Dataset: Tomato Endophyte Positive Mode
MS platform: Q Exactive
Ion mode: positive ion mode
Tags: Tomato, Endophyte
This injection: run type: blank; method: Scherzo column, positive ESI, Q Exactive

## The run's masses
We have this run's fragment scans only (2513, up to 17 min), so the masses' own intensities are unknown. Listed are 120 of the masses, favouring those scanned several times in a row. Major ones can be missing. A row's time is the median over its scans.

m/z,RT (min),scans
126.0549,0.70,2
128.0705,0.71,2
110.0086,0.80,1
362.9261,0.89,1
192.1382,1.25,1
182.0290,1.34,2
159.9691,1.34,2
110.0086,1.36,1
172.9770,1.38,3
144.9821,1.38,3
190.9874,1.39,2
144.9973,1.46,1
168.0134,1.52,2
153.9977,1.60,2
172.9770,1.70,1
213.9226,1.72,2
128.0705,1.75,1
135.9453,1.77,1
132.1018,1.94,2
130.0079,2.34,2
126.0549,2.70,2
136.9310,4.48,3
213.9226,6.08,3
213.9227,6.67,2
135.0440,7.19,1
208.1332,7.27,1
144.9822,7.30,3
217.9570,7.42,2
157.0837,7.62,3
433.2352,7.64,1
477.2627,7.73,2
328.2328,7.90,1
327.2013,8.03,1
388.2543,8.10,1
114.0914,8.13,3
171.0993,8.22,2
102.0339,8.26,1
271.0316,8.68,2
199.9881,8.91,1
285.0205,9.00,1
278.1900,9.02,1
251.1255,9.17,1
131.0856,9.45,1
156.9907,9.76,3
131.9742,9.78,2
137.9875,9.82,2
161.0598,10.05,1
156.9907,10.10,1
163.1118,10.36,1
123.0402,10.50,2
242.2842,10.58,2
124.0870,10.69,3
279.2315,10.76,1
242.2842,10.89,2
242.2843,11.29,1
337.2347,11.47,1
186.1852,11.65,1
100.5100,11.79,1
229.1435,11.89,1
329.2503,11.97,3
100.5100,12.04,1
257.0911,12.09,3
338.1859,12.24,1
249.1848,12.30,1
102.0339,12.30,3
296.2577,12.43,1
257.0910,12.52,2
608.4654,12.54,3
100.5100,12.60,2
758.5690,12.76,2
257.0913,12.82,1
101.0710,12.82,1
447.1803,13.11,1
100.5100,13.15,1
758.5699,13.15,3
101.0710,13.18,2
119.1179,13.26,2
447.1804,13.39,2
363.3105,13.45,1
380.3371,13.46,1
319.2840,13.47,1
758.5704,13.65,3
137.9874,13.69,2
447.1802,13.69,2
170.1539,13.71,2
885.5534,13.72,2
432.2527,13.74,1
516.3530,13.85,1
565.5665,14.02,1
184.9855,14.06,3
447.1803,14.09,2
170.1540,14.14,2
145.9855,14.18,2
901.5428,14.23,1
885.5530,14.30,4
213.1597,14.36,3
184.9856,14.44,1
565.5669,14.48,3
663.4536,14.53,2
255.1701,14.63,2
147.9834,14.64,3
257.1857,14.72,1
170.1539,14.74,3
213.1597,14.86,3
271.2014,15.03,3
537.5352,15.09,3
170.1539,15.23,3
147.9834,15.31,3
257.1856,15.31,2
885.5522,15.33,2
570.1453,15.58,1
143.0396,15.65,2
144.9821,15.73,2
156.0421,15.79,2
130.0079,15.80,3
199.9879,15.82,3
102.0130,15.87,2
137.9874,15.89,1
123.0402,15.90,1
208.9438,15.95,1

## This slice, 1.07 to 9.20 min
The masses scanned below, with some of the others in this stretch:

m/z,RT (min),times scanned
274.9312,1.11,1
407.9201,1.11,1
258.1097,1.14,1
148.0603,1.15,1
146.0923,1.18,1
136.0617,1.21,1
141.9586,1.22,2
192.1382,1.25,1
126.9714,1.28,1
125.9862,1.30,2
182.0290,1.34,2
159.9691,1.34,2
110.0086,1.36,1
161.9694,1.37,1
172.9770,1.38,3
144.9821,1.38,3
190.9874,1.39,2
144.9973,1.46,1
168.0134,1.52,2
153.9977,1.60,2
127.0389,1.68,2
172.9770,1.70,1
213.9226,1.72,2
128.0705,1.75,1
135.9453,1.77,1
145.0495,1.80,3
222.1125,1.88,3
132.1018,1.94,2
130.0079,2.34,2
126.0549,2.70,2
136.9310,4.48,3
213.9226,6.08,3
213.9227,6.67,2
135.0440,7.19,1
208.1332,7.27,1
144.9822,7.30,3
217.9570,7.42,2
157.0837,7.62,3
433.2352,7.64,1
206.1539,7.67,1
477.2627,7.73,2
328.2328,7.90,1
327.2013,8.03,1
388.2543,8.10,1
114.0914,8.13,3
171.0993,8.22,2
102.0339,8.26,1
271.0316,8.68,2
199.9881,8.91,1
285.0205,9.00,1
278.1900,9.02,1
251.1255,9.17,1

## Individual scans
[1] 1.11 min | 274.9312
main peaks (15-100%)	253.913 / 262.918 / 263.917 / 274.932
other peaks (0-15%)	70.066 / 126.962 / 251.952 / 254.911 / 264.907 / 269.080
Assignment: Reads as inorganic or metal-containing ion.

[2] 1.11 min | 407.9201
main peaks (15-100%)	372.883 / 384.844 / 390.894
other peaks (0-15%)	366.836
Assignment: Losses from the precursor: NH3 to 390.894, H2O + NH3 to 372.883. Ranked ion formulas (unconfirmed): C12H11BrNO6S2+, score 0.10. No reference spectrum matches.

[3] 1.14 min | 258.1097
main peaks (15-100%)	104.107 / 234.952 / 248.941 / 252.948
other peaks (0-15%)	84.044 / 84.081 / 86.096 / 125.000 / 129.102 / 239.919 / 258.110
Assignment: Best ion formula, uncertain: C8H21NO6P+. Much of the strong signal is not assigned to this ion.

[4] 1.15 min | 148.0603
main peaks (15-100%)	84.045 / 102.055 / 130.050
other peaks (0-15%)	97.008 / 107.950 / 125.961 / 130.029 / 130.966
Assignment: Likely glutamic acid, NC(CCC(=O)O)C(=O)O (C5H9NO4, [M+H]+). Likely class: Carboxylic acids and derivatives. A better scan would help confirm this.
Fragment ions: 130.050: C5H8NO3+ (loss of H2O) | 102.055: C4H8NO2+ (loss of CH2O2) | 84.045: C4H6NO+ (loss of CH2O2 + H2O)
Structure candidates for C5H9NO4 [M+H]+, most likely first: 88% glutamic acid, NC(CCC(=O)O)C(=O)O | 12% none of these

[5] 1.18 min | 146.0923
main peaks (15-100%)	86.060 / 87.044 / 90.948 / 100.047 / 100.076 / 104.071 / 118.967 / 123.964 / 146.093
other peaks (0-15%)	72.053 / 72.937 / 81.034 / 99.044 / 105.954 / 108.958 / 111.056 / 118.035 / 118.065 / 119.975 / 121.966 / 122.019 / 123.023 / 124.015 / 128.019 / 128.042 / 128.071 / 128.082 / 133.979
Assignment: Composition C5H12N3O2+; not identified further. A better scan would help confirm this.

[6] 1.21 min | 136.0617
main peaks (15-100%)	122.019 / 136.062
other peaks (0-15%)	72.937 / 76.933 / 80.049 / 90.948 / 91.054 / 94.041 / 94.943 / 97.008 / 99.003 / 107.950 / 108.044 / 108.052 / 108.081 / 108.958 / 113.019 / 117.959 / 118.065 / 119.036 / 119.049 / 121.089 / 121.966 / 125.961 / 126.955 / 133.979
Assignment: Composition C5H6N5+; not identified further.

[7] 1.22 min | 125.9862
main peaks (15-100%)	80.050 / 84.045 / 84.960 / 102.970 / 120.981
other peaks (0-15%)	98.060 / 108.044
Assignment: Likely calcium adduct ion: CaC3H4NO2+.

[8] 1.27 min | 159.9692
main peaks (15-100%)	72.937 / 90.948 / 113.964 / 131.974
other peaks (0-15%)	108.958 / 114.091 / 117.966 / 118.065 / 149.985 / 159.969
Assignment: Reads as inorganic or metal-containing ion.

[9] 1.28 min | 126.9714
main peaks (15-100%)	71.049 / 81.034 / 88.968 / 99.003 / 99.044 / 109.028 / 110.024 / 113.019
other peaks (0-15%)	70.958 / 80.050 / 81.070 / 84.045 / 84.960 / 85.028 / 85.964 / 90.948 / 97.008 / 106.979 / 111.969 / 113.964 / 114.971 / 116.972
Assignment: Losses from the precursor: C2H2O to 84.960. Formula: undetermined. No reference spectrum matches.

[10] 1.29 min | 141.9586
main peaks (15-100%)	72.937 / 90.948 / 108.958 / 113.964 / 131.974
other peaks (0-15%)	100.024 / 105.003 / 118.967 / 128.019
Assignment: Reads as inorganic or metal-containing ion.

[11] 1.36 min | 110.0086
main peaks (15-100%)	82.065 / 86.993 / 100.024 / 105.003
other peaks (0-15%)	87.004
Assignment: Likely magnesium adduct ion: MgC3H4NO2+.

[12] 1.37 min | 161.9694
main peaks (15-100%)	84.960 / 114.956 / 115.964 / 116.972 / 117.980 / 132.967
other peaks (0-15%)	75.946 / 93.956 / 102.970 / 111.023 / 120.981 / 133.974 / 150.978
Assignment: Reads as inorganic or metal-containing ion.

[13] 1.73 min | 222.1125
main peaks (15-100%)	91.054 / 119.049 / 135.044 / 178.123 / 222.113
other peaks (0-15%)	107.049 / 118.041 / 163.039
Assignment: Composition C12H16NO3+; not identified further.
Fragment ions: 222.113: precursor | 178.123: C11H16NO+ (loss of CO2) | 163.039: C9H7O3+ (loss of C3H9N) | 135.044: C8H7O2+ (loss of C4H9NO) | 119.049: C8H7O+ (loss of C4H9NO2) | 118.041: C8H6O+• | 107.049: C7H7O+ (loss of C5H9NO2) | 91.054: C7H7+ (loss of C5H9NO3)

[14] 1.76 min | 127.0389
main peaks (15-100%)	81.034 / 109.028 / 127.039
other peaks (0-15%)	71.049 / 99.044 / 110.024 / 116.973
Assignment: Composition C6H7O3+; not identified further.
Fragment ions: 127.039: precursor | 109.028: C6H5O2+ (loss of H2O) | 99.044: C5H7O2+ (loss of CO) | 81.034: C5H5O+ (loss of CH2O2) | 71.049: C4H7O+ (loss of C2O2)

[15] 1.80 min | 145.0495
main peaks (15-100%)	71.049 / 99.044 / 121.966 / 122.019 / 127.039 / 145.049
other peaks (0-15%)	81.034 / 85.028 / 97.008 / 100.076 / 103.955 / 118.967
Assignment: Composition C6H9O4+; not identified further.
Fragment ions: 145.049: precursor | 127.039: C6H7O3+ (loss of H2O) | 99.044: C5H7O2+ (loss of CH2O2) | 85.028: C4H5O2+ (loss of C2H4O2) | 81.034: C5H5O+ (loss of CH2O2 + H2O) | 71.049: C4H7O+ (loss of C2H2O3)

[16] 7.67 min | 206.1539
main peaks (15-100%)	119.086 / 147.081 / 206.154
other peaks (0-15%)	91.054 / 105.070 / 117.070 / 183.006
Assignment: Composition C13H20NO+; not identified further.
Fragment ions: 206.154: precursor | 147.081: C10H11O+ (loss of C3H9N) | 119.086: C9H11+ (loss of C4H9NO) | 117.070: C9H9+ (loss of C4H11NO) | 105.070: C8H9+ (loss of C5H11NO) | 91.054: C7H7+ (loss of C6H13NO)
Structure candidates, most likely first: 13% CC(=O)c1ccc(CC[N+](C)(C)C)cc1 as [M]+ (in silico) | 13% CCCNC1CCc2c(O)cccc2C1 as [M+H]+ | 74% none of these

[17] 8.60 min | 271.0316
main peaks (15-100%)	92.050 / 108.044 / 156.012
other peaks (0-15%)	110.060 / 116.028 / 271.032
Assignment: Level 2: sulfamethizole | C9H10N4O2S2 | [M+H]+ | Cc1nnc(NS(=O)(=O)c2ccc(N)cc2)s1. (Benzenoids / Benzene and substituted derivatives).
Fragment ions: 271.032: precursor | 156.012: C6H6NO2S+ (loss of C3H5N3S) | 116.028: C3H6N3S+ (loss of C6H5NO2S) | 110.060: C6H8NO+ (loss of C3H3N3OS2) | 108.044: C6H6NO+ (loss of C3H5N3OS2) | 92.050: C6H6N+ (loss of C3H5N3O2S2)

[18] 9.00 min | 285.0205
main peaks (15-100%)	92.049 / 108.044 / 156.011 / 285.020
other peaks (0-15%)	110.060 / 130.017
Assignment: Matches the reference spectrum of Sulfachloropyridazine. Formula C10H9ClN4O2S, ion [M+H]+, structure Nc1ccc(S(=O)(=O)Nc2ccc(Cl)nn2)cc1.
Fragment ions: 285.020: precursor | 156.011: C6H6NO2S+ (loss of C4H4ClN3) | 130.017: C4H5ClN3+ (loss of C6H5NO2S) | 110.060: C6H8NO+ (loss of C4H2ClN3OS) | 108.044: C6H6NO+ (loss of C4H4ClN3OS) | 92.049: C6H6N+ (loss of C4H4ClN3O2S)

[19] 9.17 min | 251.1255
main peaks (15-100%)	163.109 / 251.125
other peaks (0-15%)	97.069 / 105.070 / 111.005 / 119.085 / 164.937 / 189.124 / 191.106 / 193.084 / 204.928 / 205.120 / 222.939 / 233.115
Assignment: C12H20NaO4+; most likely C12H20O4 as [M+Na]+. No structure assigned.
Fragment ions: 251.125: precursor | 233.115: C12H18NaO3+ (loss of H2O) | 205.120: C11H18NaO2+ (loss of CH2O2) | 193.084: C9H14NaO3+ (loss of C3H6O) | 191.106: C12H15O2+ | 189.124: C11H18NaO+ (loss of CH2O3) | 163.109: C9H16NaO+ (loss of C3H4O3) | 119.085: C9H11+ | 111.005: C3H4NaO3+ (loss of C9H16O) | 105.070: C8H9+

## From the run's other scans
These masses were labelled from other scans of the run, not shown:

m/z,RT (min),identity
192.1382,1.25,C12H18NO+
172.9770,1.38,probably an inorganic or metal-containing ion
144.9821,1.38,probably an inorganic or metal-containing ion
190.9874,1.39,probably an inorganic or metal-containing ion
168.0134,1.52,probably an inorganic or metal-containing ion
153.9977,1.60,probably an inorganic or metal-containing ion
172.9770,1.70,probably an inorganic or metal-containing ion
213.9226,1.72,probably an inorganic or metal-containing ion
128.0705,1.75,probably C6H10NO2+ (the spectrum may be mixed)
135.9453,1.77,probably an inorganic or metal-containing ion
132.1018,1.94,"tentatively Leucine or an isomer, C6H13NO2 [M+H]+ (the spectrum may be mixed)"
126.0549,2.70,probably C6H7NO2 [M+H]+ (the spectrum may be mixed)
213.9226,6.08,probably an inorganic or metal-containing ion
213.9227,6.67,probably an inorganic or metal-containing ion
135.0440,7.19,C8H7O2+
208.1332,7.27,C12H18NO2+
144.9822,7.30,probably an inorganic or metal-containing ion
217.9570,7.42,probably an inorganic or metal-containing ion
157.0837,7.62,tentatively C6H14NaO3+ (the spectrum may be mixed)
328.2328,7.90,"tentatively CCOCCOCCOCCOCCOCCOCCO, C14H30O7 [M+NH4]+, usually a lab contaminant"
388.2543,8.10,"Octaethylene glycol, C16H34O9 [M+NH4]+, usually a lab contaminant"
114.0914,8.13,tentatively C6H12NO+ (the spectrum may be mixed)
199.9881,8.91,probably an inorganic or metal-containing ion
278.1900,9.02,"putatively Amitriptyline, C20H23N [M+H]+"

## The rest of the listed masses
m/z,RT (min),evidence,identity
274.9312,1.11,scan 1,probably an inorganic or metal-containing ion
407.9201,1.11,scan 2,unknown
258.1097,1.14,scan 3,tentatively C8H21NO6P+ (the spectrum may be mixed)
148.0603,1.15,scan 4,"likely glutamic acid, C5H9NO4 [M+H]+"
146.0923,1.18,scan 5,probably C5H12N3O2+
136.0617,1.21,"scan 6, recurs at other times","probably C5H6N5+ (perhaps background, or a peak's tail)"
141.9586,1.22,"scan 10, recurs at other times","probably an inorganic or metal-containing ion (perhaps background, or a peak's tail)"
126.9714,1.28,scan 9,unknown
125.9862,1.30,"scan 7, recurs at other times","probably a calcium adduct ion (perhaps background, or a peak's tail)"
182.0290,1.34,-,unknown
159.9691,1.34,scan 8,probably an inorganic or metal-containing ion
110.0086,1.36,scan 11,probably a magnesium adduct ion
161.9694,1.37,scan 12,probably an inorganic or metal-containing ion
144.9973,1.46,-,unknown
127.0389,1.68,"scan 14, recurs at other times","C6H7O3+ (perhaps background, or a peak's tail)"
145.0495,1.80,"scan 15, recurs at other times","C6H9O4+ (perhaps background, or a peak's tail)"
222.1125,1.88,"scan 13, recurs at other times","C12H16NO3+ (perhaps background, or a peak's tail)"
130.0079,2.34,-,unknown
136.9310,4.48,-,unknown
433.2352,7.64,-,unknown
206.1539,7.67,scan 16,C13H20NO+
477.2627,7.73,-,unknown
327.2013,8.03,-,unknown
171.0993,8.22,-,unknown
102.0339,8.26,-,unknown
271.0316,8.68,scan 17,"putatively sulfamethizole, C9H10N4O2S2 [M+H]+, often an added standard"
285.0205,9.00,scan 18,"putatively Sulfachloropyridazine, C10H9ClN4O2S [M+H]+, often an added standard"
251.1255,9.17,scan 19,probably C12H20O4 [M+Na]+